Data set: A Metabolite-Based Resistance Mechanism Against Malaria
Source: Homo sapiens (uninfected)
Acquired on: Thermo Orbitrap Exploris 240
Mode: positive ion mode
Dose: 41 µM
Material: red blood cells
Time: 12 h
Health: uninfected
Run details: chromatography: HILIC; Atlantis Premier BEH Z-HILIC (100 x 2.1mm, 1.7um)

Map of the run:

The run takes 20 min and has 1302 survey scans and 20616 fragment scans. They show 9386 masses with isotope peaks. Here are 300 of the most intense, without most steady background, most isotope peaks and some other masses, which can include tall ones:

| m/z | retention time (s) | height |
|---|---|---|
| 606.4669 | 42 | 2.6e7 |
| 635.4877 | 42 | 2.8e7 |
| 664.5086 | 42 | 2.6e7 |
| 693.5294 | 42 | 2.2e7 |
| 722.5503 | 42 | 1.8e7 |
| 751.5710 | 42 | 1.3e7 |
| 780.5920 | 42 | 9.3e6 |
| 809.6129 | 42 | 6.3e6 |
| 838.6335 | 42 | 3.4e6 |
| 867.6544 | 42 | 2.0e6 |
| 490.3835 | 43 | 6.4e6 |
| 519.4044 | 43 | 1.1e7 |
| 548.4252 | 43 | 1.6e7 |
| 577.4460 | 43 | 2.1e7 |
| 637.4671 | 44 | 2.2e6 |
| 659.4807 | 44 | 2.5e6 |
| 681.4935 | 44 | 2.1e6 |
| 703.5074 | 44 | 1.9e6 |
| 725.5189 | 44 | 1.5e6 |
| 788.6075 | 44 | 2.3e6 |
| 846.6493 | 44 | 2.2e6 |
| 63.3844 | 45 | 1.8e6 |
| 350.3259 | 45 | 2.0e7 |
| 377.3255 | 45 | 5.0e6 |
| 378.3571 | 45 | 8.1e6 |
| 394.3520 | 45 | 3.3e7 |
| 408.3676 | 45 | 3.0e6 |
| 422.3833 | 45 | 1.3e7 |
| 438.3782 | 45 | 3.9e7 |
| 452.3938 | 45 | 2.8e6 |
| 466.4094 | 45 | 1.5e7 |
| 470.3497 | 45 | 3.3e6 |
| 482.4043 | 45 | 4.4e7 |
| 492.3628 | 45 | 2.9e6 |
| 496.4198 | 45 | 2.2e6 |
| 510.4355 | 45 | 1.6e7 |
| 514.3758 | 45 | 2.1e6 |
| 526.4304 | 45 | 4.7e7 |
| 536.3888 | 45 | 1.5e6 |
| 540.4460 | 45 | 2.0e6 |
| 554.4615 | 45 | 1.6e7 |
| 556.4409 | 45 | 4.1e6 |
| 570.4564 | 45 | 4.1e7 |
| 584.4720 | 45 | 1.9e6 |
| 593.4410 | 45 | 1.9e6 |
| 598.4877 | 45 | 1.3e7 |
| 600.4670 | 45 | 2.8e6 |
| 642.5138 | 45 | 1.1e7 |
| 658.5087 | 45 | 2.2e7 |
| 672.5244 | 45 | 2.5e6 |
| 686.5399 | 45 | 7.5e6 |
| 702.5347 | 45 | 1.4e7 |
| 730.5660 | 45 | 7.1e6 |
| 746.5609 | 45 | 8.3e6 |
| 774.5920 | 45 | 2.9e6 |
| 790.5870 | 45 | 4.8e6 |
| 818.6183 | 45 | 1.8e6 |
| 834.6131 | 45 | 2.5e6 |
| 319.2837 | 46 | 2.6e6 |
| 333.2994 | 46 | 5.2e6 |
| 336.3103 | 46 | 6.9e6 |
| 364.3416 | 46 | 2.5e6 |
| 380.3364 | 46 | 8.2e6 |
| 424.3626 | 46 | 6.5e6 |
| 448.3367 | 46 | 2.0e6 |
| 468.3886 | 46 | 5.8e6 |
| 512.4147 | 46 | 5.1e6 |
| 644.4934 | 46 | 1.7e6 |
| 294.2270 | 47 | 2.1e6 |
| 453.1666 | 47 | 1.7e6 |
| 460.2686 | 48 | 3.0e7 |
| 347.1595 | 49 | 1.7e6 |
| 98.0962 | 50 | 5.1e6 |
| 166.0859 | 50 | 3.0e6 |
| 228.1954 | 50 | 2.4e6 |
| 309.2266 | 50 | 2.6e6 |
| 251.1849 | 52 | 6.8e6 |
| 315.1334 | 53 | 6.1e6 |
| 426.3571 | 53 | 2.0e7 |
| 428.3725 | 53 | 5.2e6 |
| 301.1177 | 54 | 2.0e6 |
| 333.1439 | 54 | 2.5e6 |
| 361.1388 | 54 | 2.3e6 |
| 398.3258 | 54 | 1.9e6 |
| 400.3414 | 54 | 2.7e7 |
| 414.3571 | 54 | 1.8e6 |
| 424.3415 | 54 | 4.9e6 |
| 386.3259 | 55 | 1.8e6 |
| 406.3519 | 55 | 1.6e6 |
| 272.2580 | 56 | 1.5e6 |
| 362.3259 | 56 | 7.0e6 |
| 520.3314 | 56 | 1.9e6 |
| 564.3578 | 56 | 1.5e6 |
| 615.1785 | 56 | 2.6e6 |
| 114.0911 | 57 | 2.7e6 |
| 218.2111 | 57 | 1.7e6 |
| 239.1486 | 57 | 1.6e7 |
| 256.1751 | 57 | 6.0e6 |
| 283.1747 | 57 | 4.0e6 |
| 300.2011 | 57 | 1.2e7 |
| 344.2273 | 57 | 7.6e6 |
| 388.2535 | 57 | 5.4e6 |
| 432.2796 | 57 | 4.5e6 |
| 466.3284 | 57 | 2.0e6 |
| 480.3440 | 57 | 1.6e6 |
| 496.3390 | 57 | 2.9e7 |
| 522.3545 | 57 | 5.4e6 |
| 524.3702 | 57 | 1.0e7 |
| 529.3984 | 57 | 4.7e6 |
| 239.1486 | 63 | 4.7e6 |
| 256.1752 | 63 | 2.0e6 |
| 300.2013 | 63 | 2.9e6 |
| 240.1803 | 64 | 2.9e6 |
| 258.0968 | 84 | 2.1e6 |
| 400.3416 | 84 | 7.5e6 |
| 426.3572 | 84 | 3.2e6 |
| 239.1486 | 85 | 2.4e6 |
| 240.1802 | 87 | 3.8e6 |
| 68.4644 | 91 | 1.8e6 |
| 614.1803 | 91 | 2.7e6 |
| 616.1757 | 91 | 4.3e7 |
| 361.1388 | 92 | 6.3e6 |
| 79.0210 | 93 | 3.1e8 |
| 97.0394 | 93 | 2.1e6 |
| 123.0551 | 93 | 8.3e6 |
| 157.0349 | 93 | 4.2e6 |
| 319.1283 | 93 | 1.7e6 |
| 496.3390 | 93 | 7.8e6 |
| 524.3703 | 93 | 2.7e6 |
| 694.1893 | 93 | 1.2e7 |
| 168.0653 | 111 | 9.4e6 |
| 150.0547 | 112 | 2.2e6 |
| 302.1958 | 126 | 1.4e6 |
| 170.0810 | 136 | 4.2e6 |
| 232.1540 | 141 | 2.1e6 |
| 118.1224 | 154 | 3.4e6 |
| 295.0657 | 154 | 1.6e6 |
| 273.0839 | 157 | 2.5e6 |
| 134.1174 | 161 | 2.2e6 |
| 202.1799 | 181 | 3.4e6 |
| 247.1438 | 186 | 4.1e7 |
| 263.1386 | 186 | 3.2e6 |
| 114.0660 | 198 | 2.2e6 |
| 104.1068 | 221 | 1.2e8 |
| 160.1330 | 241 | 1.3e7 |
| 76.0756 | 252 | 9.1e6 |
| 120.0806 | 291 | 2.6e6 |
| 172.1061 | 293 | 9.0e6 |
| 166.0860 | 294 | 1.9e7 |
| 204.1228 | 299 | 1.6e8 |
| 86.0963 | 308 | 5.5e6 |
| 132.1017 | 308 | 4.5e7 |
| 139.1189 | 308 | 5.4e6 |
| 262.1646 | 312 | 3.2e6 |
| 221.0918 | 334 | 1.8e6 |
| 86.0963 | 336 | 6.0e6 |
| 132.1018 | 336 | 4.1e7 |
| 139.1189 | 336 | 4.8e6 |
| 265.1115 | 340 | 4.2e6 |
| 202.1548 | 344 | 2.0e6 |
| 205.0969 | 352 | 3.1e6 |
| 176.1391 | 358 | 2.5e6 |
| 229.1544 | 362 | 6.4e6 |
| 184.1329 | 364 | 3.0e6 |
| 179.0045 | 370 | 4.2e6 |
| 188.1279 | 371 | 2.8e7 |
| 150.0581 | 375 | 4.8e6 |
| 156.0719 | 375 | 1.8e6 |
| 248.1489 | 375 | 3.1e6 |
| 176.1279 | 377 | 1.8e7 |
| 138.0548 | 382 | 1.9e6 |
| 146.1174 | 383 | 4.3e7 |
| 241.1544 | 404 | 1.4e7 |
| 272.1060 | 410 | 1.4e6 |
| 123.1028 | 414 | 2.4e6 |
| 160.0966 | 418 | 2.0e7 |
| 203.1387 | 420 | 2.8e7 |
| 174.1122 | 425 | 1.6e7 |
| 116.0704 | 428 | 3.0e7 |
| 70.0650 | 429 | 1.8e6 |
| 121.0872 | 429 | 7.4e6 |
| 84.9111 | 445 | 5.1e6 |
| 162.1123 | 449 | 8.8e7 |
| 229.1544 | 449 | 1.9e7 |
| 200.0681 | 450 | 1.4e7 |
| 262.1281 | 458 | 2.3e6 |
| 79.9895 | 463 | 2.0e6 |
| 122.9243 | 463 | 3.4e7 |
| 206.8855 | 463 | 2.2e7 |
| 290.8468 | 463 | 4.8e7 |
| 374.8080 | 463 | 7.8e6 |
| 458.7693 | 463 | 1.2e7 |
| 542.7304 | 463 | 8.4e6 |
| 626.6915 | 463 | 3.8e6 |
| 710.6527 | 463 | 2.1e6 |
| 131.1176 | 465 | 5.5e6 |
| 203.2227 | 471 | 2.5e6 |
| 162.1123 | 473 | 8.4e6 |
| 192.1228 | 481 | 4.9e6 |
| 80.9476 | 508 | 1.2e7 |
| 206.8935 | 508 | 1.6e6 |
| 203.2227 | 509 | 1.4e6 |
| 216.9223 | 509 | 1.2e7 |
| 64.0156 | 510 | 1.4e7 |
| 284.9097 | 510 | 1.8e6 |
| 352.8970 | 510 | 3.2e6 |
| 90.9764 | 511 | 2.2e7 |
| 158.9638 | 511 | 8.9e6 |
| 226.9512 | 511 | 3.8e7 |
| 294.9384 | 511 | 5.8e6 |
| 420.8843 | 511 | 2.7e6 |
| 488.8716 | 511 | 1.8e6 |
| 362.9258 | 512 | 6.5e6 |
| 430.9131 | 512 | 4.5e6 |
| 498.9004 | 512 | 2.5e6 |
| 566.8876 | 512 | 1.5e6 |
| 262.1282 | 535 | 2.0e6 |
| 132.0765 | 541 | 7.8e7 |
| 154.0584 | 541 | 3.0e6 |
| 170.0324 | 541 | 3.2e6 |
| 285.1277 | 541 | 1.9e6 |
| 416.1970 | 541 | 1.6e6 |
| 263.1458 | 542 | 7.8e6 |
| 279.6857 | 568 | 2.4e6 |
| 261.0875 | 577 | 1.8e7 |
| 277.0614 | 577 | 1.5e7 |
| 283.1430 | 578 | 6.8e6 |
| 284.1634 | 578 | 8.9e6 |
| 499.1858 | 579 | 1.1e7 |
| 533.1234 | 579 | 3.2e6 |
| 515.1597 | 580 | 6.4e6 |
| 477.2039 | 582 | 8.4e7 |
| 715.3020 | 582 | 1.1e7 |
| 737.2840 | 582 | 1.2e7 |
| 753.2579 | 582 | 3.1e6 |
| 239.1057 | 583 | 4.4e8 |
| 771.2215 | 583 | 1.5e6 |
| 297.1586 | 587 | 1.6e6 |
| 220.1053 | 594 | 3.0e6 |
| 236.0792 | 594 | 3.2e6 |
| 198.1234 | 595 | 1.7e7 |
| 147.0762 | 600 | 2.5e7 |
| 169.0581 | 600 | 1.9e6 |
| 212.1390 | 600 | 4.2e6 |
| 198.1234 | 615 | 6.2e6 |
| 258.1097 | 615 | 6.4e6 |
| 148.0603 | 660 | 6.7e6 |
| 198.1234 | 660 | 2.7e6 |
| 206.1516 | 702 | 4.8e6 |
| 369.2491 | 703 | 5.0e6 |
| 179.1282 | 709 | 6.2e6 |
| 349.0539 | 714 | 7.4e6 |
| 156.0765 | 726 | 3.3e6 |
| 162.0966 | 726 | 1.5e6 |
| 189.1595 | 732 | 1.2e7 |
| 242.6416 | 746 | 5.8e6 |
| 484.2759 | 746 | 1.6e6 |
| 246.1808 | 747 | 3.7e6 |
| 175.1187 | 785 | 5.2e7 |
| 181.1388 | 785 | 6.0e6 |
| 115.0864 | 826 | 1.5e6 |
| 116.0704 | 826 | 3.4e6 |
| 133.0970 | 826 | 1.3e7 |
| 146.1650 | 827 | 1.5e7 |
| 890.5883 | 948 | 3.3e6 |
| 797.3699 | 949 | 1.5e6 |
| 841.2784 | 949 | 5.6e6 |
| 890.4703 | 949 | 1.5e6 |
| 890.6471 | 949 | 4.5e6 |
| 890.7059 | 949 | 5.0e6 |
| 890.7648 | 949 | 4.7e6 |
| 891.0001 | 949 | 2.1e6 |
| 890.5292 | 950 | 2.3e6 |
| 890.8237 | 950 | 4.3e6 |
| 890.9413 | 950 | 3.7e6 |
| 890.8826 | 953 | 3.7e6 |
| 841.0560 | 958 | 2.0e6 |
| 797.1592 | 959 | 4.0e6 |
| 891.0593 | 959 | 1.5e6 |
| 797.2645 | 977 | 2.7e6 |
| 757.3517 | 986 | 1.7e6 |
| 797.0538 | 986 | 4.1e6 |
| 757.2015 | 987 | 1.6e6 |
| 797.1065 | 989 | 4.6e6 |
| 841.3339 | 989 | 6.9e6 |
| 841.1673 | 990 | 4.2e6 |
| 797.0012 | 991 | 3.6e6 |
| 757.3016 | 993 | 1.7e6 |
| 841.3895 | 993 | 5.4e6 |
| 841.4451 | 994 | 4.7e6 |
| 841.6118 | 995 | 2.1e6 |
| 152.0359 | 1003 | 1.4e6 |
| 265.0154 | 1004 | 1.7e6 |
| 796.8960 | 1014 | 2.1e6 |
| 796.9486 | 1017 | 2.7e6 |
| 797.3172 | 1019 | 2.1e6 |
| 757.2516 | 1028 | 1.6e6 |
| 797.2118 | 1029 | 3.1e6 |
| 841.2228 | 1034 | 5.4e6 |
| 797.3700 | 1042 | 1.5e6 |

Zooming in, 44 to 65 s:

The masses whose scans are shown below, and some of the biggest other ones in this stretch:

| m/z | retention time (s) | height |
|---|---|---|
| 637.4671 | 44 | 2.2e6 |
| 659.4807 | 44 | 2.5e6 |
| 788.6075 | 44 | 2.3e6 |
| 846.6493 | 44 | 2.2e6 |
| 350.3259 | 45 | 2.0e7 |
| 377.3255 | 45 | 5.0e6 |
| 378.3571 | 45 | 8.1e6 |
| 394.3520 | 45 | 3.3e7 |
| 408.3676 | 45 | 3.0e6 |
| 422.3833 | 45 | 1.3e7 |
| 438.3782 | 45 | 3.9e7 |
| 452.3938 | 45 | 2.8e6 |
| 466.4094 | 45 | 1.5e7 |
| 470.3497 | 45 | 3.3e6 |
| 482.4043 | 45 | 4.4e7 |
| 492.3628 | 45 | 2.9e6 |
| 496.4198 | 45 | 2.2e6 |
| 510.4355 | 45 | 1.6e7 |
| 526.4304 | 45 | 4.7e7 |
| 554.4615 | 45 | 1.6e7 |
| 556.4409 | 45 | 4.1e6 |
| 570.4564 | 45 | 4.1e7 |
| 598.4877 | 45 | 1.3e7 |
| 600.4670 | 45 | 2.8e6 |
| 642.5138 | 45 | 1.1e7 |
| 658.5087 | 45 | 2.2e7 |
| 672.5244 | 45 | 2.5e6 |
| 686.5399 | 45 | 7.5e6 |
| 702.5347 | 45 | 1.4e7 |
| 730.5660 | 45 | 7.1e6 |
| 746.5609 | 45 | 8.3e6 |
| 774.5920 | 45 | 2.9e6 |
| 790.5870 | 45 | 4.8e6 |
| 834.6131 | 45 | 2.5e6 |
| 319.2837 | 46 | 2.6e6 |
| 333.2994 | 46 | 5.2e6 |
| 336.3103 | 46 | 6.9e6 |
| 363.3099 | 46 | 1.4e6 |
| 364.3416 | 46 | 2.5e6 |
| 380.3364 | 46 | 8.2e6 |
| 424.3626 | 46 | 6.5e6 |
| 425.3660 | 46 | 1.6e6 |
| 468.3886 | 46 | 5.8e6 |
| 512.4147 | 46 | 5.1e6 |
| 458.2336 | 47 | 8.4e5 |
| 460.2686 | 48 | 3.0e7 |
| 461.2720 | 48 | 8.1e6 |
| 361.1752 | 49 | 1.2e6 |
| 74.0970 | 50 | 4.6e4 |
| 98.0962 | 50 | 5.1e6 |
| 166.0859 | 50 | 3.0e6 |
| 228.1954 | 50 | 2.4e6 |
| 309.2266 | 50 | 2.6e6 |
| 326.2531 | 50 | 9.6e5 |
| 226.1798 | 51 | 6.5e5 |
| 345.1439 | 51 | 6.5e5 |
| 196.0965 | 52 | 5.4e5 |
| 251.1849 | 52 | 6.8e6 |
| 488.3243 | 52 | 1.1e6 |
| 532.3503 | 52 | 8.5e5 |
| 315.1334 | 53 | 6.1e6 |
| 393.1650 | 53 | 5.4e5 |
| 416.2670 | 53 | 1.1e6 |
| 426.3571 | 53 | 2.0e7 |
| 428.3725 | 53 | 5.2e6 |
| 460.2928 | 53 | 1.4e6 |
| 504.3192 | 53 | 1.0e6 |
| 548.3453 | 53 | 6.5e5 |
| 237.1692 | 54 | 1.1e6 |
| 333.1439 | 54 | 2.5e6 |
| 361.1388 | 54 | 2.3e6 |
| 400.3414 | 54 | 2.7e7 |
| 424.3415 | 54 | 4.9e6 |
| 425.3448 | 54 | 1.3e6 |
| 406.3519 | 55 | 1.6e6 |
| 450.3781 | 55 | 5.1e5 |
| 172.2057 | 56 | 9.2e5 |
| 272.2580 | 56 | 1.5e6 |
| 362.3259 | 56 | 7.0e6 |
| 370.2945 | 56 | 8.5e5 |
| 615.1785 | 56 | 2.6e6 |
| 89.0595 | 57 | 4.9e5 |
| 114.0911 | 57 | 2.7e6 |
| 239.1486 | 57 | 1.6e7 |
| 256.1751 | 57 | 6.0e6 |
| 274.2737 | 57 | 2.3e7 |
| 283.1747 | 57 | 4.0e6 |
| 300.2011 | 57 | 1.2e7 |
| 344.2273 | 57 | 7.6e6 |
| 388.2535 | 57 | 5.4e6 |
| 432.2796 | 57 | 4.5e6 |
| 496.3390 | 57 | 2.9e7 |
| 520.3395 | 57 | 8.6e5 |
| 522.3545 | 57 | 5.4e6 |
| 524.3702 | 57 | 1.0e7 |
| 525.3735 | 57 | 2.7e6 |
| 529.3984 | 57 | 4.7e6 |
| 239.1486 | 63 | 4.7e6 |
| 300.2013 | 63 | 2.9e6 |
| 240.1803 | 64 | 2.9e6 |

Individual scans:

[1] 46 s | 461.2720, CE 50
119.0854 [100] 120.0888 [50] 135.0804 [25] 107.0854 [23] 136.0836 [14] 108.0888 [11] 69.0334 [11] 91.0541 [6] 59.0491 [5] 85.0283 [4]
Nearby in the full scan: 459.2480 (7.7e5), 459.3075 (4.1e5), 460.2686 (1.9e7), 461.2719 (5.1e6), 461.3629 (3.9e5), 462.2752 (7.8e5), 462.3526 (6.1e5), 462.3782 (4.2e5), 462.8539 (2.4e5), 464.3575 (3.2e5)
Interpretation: Ion formula probably C26H38NO6+. What was isolated is the M+1 isotope of that ion. Estimated probability 0.70.

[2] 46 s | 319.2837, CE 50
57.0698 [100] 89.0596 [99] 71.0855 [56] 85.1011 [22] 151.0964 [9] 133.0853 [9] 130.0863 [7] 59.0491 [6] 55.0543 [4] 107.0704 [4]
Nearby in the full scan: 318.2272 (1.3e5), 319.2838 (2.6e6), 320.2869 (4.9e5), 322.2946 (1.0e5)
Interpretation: Fragments: 151.0964 C6H15O4+, 85.1011 C6H13+, 71.0855 C5H11+, 59.0491 C3H7O+, 57.0698 C4H9+. [M+H]+ of Triethylene Glycol Monododecyl Ether (C18H38O4); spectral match. CCCCCCCCCCCCOCCOCCOCCO The spectrum does not place double bonds or branches.

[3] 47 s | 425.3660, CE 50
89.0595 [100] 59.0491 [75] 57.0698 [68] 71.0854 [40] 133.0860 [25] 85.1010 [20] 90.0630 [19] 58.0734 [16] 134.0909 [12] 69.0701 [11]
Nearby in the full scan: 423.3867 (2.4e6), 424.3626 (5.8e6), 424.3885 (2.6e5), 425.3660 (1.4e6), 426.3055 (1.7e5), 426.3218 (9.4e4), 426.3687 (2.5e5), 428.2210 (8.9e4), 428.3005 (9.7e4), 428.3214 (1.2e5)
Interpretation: Tentatively Laureth-5, CCCCCCCCCCCCOCCOCCOCCOCCOCCO or a related isomer (C22H46O6, [M+NH4]+). What was isolated is the M+1 isotope of that ion. Estimated probability 0.53.

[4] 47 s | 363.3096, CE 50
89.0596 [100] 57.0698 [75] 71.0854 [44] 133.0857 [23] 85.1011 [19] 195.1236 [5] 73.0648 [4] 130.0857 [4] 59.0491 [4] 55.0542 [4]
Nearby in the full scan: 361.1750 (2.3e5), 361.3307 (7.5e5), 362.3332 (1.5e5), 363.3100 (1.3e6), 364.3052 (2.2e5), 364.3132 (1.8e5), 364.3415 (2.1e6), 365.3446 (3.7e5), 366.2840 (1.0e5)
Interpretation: Assigned product ions: 85.1011 C6H13+, 73.0648 C4H9O+, 71.0854 C5H11+, 57.0698 C4H9+. [M+H]+ of C20H42O5. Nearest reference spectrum 3,6,9,12-Tetraoxatetracosan-1-ol, C(CC)CCCCCCCCCOCCOCCOCCOCCO; the fit is partial, so an isomer is as likely. Branching and double-bond position are not determined by this spectrum.

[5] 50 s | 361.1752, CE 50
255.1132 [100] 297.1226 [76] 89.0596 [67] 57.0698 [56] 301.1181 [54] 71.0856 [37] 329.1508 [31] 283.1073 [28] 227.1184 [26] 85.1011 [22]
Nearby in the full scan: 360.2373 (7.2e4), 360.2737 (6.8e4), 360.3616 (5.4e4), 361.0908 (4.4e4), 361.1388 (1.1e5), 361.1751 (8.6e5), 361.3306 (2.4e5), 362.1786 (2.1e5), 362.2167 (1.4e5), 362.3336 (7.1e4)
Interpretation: Ion C19H25N2O5+, likely [M+H]+ of C19H24N2O5; structure open. Estimated probability 0.84.

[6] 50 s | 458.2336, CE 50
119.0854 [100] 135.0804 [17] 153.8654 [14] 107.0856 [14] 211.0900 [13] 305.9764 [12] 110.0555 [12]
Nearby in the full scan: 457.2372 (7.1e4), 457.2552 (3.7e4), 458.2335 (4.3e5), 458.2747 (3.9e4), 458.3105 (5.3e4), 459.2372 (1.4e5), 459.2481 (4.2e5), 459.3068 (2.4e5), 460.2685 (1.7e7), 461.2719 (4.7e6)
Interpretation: Small ions: 135.0804 C9H11O+, 119.0854 C9H11+, 107.0856 C8H11+.

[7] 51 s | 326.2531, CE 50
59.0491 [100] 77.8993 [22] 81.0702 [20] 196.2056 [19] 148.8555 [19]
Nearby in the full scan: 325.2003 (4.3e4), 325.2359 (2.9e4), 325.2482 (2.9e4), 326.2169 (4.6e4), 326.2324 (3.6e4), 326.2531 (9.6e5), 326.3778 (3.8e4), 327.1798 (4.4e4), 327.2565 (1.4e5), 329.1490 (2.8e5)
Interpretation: Assigned ions: 196.2056 C13H26N+, 81.0702 C6H9+, 59.0491 C3H7O+. Ion formula probably C15H36NO6+. Estimated probability 0.52.

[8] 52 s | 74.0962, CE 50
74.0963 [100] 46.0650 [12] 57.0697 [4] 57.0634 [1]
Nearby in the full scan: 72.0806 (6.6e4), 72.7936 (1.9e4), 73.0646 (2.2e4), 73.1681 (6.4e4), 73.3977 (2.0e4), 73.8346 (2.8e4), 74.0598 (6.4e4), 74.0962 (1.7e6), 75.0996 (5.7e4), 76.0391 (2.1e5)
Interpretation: Precursor loses NH3 to 57.0697, C2H4 to 46.0650. Composition C4H12N+; not identified further. Estimated probability 1.00. Likely class: Organonitrogen compounds. Possibly formed in the source.

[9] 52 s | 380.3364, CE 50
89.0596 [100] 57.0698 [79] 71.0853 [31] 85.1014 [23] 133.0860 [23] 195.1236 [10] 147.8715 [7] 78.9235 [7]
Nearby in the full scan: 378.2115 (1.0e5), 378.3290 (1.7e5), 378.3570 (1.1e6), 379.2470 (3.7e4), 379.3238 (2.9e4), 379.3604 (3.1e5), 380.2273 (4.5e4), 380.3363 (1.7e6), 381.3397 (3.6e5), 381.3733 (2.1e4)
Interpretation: Elutes with scan 4, and the two masses fit one molecule, C20H42O5, as [M+H]+ there and [M+NH4]+ here. Likely 3,6,9,12-Tetraoxatetracosan-1-ol, CCCCCCCCCCCCOCCOCCOCCOCCO or a close isomer (C20H42O5, [M+NH4]+). Estimated probability 0.80.

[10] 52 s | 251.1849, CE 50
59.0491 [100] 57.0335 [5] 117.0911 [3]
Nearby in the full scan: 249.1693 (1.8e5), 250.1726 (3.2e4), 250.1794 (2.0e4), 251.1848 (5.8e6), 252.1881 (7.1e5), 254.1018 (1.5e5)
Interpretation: Peaks explained: 59.0491 C3H7O+, 57.0335 C3H5O+. [M+H]+ of C12H26O5; best candidate, uncertain: Tetrapropylene glycol, CC(O)COC(C)COC(C)COC(C)CO. Estimated probability 0.52. Likely class: Organooxygen compounds.
Ranked candidates for C12H26O5 [M+H]+: 0.52 Tetrapropylene glycol, CC(O)COC(C)COC(C)COC(C)CO; 0.07 CC(O)COCC(C)OC(C)COCC(C)O; 0.06 1-[2-[2-(2-hydroxypropoxy)propoxy]propoxy]propan-2-ol, CC(O)COCC(C)OCC(C)OCC(C)O; 0.04 3-[3-[3-(3-hydroxypropoxy)propoxy]propoxy]propan-1-ol, OCCCOCCCOCCCOCCCO; 0.31 something else

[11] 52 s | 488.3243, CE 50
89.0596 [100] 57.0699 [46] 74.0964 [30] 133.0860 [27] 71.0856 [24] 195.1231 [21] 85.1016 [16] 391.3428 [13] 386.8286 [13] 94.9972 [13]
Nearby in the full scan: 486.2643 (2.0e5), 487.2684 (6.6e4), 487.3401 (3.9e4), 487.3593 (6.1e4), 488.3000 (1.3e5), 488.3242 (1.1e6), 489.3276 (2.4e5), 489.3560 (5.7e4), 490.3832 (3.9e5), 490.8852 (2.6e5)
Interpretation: Assigned ions: 133.0860 C6H13O3+, 89.0596 C4H9O2+, 71.0856 C5H11+, 57.0699 C4H9+. Composition C22H50NO8S+; not identified further. Estimated probability 0.94. Likely class: Organic sulfuric acids and derivatives.

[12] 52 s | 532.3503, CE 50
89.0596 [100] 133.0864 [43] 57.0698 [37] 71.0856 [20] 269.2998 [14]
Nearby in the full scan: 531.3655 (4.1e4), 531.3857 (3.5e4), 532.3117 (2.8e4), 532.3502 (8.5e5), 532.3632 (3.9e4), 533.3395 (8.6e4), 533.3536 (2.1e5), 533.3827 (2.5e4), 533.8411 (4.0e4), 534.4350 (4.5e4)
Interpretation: Small ions: 89.0596 C4H9O2+, 71.0856 C5H11+, 57.0698 C4H9+. Often a marker: 89.0596 (polyethylene glycol unit); isomers are possible.

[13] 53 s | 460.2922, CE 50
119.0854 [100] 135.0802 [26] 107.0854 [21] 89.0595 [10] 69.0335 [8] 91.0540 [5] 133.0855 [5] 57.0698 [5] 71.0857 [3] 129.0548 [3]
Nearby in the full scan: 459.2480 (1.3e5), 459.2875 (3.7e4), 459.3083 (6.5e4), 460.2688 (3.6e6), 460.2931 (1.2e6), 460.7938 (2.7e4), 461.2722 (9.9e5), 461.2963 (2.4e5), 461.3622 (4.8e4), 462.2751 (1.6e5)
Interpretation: Tentatively CCCCCCCCCCCCOCCOCCOCCOCCOS(=O)(=O)O or a related isomer (C20H42O8S, [M+NH4]+). A better scan would help confirm this. Estimated probability 0.63. The spectrum may be mixed.

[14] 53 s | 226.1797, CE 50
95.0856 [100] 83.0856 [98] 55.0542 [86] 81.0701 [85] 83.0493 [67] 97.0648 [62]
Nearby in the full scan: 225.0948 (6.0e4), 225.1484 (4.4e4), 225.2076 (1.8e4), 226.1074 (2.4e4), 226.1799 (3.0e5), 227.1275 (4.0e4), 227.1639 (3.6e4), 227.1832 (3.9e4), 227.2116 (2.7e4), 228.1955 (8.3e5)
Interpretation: Composition C13H24NO2+; not identified further. Estimated probability 0.97.

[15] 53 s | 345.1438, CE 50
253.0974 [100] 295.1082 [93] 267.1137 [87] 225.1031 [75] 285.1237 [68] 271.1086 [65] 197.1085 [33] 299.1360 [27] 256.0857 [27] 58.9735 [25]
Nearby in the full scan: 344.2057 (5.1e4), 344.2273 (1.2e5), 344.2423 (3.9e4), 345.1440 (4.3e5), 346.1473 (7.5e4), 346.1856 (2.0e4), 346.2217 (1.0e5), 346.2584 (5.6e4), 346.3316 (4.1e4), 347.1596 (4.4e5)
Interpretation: Precursor loses C2H4O2 to 285.1237. Peaks explained: 295.1082 C17H15N2O3+, 285.1237 C16H17N2O3+, 253.0974 C15H13N2O2+. Ion C18H21N2O5+, likely [M+H]+ of C18H20N2O5; structure open.

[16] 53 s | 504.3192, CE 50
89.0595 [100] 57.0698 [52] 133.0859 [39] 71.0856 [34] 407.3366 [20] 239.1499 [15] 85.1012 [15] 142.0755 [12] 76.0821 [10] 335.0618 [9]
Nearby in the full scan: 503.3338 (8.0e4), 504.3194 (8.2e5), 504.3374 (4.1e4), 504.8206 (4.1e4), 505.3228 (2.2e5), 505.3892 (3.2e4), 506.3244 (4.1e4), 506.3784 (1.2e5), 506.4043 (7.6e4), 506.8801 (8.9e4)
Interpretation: Tentatively C12-alkyl-5-ethoxy-sulfate, CCCCCCCCCCCCOCCOCCOCCOCCOCCOS(=O)(=O)O or a related isomer (C22H46O9S, [M+NH4]+). Estimated probability 0.67.

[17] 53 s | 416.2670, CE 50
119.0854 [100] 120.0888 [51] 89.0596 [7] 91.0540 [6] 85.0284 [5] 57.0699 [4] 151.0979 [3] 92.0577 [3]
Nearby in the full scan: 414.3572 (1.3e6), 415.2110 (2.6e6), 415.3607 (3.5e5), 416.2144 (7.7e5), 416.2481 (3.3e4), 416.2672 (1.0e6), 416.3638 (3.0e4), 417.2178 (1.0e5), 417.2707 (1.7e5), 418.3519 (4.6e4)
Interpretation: Tentatively 2-[2-(2-dodecoxyethoxy)ethoxy]ethyl hydrogen sulfate, CCCCCCCCCCCCOCCOCCOCCOS(=O)(=O)O or a related isomer (C18H38O7S, [M+NH4]+). Estimated probability 0.63. Likely class: Organic sulfuric acids and derivatives. A better scan would help confirm this.

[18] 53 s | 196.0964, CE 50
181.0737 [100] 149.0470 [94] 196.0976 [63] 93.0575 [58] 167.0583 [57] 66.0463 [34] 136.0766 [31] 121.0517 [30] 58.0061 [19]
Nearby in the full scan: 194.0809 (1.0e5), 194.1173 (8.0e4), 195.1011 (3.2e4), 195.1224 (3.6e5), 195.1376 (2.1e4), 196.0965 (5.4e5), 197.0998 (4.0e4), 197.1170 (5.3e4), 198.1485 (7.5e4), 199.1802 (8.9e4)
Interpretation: Precursor loses C2H4O2 to 136.0766. Ion C10H14NO3+, likely [M+H]+ of C10H13NO3; structure open. Estimated probability 0.78.
Ranked candidates for C10H13NO3 [M+H]+: 0.22 Damascenine, CNc1c(OC)cccc1C(=O)OC; 0.78 something else

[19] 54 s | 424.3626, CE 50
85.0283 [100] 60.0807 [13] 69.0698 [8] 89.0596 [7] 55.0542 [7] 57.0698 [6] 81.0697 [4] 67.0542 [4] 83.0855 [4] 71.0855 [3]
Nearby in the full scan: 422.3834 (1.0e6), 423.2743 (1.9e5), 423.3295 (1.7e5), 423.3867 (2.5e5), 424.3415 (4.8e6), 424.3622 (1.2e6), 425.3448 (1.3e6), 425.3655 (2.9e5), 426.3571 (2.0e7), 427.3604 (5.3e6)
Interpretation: Tentatively Laureth-5, CCCCCCCCCCCCOCCOCCOCCOCCOCCO or a related isomer (C22H46O6, [M+NH4]+). A better scan would help confirm this. Estimated probability 0.65. The spectrum may be mixed.

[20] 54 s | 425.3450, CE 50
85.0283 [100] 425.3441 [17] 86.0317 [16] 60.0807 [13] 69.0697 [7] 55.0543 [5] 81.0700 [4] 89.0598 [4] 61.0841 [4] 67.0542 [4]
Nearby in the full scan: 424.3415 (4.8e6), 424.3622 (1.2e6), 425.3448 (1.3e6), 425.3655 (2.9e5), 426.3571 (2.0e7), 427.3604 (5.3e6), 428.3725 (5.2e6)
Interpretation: Composition C25H46NO4+; not identified further. What was isolated is the M+1 isotope of that ion. Estimated probability 0.96.

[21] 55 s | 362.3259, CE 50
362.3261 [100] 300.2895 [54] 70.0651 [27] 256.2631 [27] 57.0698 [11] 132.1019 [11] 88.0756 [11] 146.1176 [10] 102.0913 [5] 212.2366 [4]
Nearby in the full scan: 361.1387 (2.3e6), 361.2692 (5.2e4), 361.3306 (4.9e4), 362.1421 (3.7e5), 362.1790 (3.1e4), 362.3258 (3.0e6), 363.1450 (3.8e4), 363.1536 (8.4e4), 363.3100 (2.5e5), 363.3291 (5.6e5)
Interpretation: Fragment formulas: 300.2895 C18H38NO2+, 256.2631 C16H34NO+, 70.0651 C4H8N+. Tentatively CCCCCCCCCCCCN(CCOCCO)CCOCCO or a related isomer (C20H43NO4, [M+H]+). Estimated probability 0.55. Likely class: Organonitrogen compounds.

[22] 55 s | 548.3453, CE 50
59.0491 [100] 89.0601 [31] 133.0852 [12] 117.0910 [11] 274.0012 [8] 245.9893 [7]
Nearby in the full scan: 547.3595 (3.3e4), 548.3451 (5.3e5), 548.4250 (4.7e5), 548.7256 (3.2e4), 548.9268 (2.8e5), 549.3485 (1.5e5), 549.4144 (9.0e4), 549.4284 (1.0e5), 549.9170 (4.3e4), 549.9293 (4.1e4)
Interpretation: Small ions: 117.0910 C6H13O2+, 59.0491 C3H7O+. The spectrum may be mixed.

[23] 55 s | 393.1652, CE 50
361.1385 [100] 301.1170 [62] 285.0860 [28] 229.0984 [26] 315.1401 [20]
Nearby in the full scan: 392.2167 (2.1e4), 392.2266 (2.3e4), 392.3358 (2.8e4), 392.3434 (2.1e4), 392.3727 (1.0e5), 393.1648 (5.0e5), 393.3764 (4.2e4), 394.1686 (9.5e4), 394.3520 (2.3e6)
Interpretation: Precursor loses CH4O to 361.1385. Ion formula probably C19H25N2O7+. Another ion of the same compound would help confirm this.

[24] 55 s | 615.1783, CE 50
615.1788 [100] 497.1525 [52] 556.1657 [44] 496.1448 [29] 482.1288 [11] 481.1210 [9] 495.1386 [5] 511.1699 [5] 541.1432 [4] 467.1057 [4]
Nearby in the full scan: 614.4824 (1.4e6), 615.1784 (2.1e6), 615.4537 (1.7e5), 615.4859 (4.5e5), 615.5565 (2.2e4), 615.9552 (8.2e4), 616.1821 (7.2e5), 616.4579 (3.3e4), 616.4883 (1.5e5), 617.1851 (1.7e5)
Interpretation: Formula candidates: C27H32N2NaO13+ 0.40.

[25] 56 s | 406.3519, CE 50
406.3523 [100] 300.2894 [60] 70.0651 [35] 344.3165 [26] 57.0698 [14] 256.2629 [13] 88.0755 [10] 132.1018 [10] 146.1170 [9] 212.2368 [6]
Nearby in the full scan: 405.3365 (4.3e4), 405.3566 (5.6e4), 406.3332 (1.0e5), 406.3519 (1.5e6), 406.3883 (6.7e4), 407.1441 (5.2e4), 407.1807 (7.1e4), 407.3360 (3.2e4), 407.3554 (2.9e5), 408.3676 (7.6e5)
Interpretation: Tentatively CCCCCCCCCCCCN(CCOCCO)CCOCCOCCO or a related isomer (C22H47NO5, [M+H]+). Estimated probability 0.69.

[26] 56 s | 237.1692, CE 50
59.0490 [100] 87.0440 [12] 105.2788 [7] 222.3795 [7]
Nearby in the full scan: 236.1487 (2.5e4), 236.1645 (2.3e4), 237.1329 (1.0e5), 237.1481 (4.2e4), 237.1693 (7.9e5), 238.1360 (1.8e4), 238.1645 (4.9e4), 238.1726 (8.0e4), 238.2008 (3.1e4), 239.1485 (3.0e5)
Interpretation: Ion C11H25O5+, likely [M+H]+ of C11H24O5; structure open. Estimated probability 0.97.
Ranked candidates for C11H24O5 [M+H]+: 0.36 1,1-diethoxy-2-[2-(2-methoxyethoxy)ethoxy]ethane, CCOC(COCCOCCOC)OCC; 0.64 something else

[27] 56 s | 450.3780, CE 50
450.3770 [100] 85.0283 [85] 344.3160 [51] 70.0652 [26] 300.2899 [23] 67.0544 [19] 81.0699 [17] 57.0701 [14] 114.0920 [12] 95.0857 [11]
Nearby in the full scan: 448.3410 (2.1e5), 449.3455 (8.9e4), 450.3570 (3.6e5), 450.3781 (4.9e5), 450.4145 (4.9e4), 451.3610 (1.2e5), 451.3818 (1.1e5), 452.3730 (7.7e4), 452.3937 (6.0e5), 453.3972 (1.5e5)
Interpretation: Ion formula probably C24H52NO6+. Estimated probability 0.59.

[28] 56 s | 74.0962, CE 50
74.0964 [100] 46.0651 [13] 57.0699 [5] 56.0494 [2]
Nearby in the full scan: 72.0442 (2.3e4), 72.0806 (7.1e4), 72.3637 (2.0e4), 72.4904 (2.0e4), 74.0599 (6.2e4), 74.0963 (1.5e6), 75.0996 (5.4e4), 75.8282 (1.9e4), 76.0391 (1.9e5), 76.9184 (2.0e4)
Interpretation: Precursor loses NH3 to 57.0699, C2H4 to 46.0651. Composition C4H12N+; not identified further. Possibly formed in the source. Estimated probability 1.00.

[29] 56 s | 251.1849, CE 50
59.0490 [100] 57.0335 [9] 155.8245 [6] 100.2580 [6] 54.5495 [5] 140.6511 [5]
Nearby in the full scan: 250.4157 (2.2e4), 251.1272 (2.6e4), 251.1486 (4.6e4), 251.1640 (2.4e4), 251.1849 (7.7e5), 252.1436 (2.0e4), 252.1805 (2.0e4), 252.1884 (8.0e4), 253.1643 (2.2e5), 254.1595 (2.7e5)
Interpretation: Composition C12H27O5+; not identified further. Estimated probability 0.98.
Ranked candidates for C12H26O5 [M+H]+: 0.44 Tetrapropylene glycol, CC(O)COC(C)COC(C)COC(C)CO; 0.17 CC(O)COC(C)COCC(C)OCC(C)O; 0.08 CCC(O)OC(C)COCC(C)OC(O)CC; 0.31 something else

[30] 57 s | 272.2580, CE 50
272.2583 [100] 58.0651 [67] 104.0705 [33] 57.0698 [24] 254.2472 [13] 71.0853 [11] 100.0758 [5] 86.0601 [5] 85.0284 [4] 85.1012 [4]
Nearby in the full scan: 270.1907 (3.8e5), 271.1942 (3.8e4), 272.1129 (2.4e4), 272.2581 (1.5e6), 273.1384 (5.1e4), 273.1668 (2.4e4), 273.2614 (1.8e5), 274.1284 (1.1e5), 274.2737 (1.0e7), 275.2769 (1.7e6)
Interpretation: Precursor loses H2O to 254.2472. Likely 2-(Dodecyldimethylammonio)acetate, CCCCCCCCCCCC[N+](C)(C)CC(=O)[O-] or a close isomer (C16H33NO2, [M+H]+). Estimated probability 0.81.

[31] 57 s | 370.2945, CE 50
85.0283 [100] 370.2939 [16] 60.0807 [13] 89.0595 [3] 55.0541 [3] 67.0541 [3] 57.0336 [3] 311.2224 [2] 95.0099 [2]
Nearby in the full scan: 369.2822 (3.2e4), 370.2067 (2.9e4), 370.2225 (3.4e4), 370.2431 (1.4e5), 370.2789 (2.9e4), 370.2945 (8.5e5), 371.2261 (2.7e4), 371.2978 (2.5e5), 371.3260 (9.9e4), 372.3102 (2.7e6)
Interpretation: acylcarnitine; CAR 14:1; C21H39NO4; [M+H]+.

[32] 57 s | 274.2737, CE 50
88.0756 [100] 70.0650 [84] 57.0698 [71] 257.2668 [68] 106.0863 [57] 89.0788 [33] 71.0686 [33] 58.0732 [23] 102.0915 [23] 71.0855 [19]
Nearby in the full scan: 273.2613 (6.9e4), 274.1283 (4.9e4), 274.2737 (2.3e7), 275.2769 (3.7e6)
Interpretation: Composition C16H36NO2+; not identified further. Estimated probability 1.00.

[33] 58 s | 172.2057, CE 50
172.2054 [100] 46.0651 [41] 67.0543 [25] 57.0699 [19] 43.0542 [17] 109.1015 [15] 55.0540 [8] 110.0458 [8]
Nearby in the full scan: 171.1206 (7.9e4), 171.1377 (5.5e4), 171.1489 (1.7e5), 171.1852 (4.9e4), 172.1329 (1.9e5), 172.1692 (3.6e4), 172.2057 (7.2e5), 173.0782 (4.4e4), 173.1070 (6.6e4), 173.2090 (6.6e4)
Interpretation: Ion C11H26N+, likely [M+H]+ of C11H25N; structure open. Estimated probability 0.72.
Ranked candidates for C11H25N [M+H]+: 0.10 N,N-dimethylnonan-1-amine, CCCCCCCCCN(C)C; 0.90 something else

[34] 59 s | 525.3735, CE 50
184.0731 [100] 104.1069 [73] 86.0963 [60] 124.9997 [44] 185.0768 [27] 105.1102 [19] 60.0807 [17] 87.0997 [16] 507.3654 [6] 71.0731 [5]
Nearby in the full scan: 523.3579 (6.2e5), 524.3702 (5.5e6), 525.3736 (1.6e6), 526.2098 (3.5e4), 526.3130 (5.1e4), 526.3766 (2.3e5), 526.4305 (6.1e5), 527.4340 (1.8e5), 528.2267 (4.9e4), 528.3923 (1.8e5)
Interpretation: Composition C26H55NO7P+; not identified further. What was isolated is the M+1 isotope of that ion. Estimated probability 0.98.

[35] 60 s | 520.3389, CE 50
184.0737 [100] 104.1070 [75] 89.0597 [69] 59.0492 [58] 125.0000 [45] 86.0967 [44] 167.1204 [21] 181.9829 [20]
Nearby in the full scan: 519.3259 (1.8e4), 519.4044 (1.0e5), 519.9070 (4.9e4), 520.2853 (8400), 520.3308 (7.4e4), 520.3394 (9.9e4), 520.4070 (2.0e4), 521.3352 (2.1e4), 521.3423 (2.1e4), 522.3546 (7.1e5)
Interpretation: Peaks explained: 184.0737 C5H15NO4P+, 104.1070 C5H14NO+. Composition C26H51NO7P+; not identified further. Estimated probability 1.00.

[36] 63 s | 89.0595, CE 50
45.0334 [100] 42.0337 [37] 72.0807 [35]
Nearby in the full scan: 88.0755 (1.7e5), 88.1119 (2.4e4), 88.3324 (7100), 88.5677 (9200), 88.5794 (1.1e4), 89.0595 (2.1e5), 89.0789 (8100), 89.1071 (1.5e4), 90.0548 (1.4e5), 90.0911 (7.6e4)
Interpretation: Composition C4H9O2+; not identified further. A better scan would help confirm this. Estimated probability 0.96.

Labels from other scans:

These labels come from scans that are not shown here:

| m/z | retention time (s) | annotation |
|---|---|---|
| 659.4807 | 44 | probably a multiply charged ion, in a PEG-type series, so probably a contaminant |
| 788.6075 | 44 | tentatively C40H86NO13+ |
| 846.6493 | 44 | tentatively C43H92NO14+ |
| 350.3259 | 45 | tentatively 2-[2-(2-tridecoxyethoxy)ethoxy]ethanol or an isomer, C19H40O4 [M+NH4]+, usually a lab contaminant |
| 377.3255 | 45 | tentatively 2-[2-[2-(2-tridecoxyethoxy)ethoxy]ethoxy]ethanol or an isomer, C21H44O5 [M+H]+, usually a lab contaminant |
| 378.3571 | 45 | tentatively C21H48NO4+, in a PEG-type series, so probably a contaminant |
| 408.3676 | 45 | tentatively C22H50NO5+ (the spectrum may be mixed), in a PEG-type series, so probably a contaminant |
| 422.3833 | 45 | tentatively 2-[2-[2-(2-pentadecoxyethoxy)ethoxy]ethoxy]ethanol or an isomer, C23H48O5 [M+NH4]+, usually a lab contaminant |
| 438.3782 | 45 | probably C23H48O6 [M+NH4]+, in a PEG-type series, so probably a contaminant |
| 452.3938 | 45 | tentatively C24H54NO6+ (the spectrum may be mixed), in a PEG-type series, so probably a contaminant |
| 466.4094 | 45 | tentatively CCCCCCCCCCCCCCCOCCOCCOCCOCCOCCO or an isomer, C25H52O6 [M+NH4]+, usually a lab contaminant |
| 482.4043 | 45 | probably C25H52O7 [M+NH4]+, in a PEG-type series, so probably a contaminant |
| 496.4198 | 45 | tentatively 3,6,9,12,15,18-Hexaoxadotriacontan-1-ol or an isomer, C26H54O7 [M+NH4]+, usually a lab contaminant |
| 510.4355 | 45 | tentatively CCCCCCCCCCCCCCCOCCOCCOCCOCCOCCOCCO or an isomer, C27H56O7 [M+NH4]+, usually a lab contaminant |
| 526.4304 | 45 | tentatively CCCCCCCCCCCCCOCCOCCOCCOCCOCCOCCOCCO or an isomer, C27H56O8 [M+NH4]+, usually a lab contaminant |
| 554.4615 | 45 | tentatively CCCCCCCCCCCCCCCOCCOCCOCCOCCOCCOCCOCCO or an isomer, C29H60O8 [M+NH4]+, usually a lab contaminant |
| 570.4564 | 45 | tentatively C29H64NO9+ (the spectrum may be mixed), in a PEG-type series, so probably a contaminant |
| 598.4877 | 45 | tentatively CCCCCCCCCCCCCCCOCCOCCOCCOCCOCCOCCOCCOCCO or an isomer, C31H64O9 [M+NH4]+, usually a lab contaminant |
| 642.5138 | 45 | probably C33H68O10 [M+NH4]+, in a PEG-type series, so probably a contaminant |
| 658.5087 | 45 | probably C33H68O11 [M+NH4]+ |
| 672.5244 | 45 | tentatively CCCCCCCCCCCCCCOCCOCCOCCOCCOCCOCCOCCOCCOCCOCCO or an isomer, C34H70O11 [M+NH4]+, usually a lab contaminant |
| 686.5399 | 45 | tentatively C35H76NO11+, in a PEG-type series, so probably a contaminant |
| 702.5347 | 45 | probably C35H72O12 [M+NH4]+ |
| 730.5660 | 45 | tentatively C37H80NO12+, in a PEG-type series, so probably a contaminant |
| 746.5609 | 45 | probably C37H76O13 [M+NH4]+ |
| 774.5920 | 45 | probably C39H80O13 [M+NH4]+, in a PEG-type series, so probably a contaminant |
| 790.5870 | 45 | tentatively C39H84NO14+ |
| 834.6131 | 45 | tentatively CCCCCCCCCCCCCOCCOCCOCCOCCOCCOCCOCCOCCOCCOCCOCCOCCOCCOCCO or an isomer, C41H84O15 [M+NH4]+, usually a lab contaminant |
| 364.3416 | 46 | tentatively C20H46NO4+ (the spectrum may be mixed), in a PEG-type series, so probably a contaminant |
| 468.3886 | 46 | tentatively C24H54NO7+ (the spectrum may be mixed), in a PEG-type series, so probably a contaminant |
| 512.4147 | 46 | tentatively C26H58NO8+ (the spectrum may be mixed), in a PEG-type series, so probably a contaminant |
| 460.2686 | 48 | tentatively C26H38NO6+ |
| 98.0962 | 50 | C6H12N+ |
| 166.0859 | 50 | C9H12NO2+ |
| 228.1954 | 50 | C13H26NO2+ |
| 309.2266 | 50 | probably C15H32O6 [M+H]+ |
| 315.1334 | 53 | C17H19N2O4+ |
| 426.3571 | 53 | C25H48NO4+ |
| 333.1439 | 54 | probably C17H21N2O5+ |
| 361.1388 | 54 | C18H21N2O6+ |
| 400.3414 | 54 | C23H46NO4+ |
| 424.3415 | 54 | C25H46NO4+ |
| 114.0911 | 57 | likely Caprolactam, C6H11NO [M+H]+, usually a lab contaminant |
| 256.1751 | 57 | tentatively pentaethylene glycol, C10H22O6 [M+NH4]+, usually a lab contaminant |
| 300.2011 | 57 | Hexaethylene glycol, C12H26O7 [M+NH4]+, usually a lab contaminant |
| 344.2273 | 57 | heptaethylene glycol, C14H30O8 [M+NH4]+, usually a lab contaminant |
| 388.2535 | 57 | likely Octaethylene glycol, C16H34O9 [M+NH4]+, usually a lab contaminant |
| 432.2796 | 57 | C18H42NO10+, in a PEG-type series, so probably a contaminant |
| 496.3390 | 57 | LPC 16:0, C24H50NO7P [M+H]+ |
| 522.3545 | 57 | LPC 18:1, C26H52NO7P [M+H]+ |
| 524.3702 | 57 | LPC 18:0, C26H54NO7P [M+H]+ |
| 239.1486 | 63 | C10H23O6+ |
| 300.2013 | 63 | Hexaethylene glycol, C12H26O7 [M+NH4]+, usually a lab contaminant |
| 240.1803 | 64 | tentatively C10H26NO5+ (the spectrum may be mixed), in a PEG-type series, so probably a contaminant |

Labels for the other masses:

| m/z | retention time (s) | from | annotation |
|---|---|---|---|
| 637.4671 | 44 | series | probably a PEG-type polymer or detergent, in a series with steps of C2H4O |
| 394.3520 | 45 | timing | probably [M+NH4]+ of the molecule that gives 377.3255 (C21H44O5), usually a lab contaminant |
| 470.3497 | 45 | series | probably a PEG-type polymer or detergent, in a series with steps of C2H4O |
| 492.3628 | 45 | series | probably a PEG-type polymer or detergent, in a series with steps of C2H4O |
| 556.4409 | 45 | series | probably a PEG-type polymer or detergent, in a series with steps of C2H4O |
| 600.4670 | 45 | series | probably a PEG-type polymer or detergent, in a series with steps of C2H4O |
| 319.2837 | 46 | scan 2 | putatively Triethylene Glycol Monododecyl Ether or an isomer, C18H38O4 [M+H]+, usually a lab contaminant |
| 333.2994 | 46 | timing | probably [M+H]+ of the molecule that gives 350.3259 (tentatively 2-[2-(2-tridecoxyethoxy)ethoxy]ethanol or an isomer), usually a lab contaminant |
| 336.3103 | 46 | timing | probably [M+NH4]+ of the molecule that gives 319.2837 (putatively Triethylene Glycol Monododecyl Ether or an isomer), usually a lab contaminant |
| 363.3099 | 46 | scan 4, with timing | probably [M+H]+ of the molecule that gives 380.3364 (likely 3,6,9,12-Tetraoxatetracosan-1-ol or an isomer), usually a lab contaminant |
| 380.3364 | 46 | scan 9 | likely 3,6,9,12-Tetraoxatetracosan-1-ol or an isomer, C20H42O5 [M+NH4]+, usually a lab contaminant |
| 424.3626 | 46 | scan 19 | tentatively Laureth-5 or an isomer, C22H46O6 [M+NH4]+ (the spectrum may be mixed), usually a lab contaminant |
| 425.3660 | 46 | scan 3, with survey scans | probably an isotope peak of 424.3626 |
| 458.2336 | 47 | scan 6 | not assigned |
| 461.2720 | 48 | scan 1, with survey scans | probably an isotope peak of 460.2686 |
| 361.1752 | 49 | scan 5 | probably C19H24N2O5 [M+H]+ |
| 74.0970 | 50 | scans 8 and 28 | C4H12N+ |
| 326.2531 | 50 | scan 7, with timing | probably [M+NH4]+ of the molecule that gives 309.2266 (C15H32O6) |
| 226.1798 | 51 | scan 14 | C13H24NO2+ |
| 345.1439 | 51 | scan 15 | probably C18H20N2O5 [M+H]+ |
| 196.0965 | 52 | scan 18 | probably C10H13NO3 [M+H]+ |
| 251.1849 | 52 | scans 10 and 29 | tentatively Tetrapropylene glycol, C12H26O5 [M+H]+, usually a lab contaminant |
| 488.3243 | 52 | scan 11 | C22H50NO8S+, in a PEG-type series, so probably a contaminant |
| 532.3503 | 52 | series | probably a PEG-type polymer or detergent, in a series with steps of C2H4O |
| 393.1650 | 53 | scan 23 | tentatively C19H25N2O7+ |
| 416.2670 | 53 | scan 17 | tentatively 2-[2-(2-dodecoxyethoxy)ethoxy]ethyl hydrogen sulfate or an isomer, C18H38O7S [M+NH4]+, usually a lab contaminant |
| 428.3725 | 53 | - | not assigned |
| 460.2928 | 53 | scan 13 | tentatively CCCCCCCCCCCCOCCOCCOCCOCCOS(=O)(=O)O or an isomer, C20H42O8S [M+NH4]+ (the spectrum may be mixed), usually a lab contaminant |
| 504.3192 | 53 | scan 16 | tentatively C12-alkyl-5-ethoxy-sulfate or an isomer, C22H46O9S [M+NH4]+, usually a lab contaminant |
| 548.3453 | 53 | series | probably a PEG-type polymer or detergent, in a series with steps of C2H4O |
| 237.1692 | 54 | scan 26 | probably C11H24O5 [M+H]+ |
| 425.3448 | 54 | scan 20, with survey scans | probably an isotope peak of 424.3415 |
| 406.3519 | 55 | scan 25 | tentatively CCCCCCCCCCCCN(CCOCCO)CCOCCOCCO or an isomer, C22H47NO5 [M+H]+, usually a lab contaminant |
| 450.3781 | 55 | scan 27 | tentatively C24H52NO6+, in a PEG-type series, so probably a contaminant |
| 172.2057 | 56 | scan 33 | probably C11H25N [M+H]+ |
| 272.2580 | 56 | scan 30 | likely 2-(Dodecyldimethylammonio)acetate or an isomer, C16H33NO2 [M+H]+, usually a lab contaminant |
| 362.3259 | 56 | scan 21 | tentatively CCCCCCCCCCCCN(CCOCCO)CCOCCO or an isomer, C20H43NO4 [M+H]+, usually a lab contaminant |
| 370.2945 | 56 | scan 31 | CAR 14:1, C21H39NO4 [M+H]+ |
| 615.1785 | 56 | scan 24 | not assigned |
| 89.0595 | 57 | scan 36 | probably C4H9O2+ |
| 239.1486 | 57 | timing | probably [M+H]+ of the molecule that gives 256.1751 (tentatively pentaethylene glycol), usually a lab contaminant |
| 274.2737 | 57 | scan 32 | C16H36NO2+ |
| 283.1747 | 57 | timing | probably [M+H]+ of the molecule that gives 300.2011 (Hexaethylene glycol), usually a lab contaminant |
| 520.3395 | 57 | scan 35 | C26H51NO7P+ |
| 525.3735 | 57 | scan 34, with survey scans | probably an isotope peak of 524.3702 |
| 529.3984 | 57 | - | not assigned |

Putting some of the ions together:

- At 45 s, 2 masses probably come from one molecule, tentatively 2-[2-(2-tridecoxyethoxy)ethoxy]ethanol or an isomer (C19H40O4), usually a lab contaminant: 350.3259 [M+NH4]+ and 333.2994 [M+H]+.
- At 45 s, 2 masses probably come from one molecule, tentatively 2-[2-[2-(2-tridecoxyethoxy)ethoxy]ethoxy]ethanol or an isomer (C21H44O5), usually a lab contaminant: 377.3255 [M+H]+ and 394.3520 [M+NH4]+.
- At 46 s, 2 masses probably come from one molecule, likely 3,6,9,12-Tetraoxatetracosan-1-ol or an isomer (C20H42O5), usually a lab contaminant: 380.3364 [M+NH4]+ and 363.3099 [M+H]+.
- At 46 s, 2 masses probably come from one molecule, putatively Triethylene Glycol Monododecyl Ether or an isomer (C18H38O4), usually a lab contaminant: 319.2837 [M+H]+ and 336.3103 [M+NH4]+.
- At 50 s, 2 masses probably come from one molecule, C15H32O6: 309.2266 [M+H]+ and 326.2531 [M+NH4]+.
- At 57 s, 2 masses probably come from one molecule, Hexaethylene glycol (C12H26O7), usually a lab contaminant: 300.2011 [M+NH4]+ and 283.1747 [M+H]+.
- At 57 s, 2 masses probably come from one molecule, tentatively pentaethylene glycol (C10H22O6), usually a lab contaminant: 256.1751 [M+NH4]+ and 239.1486 [M+H]+.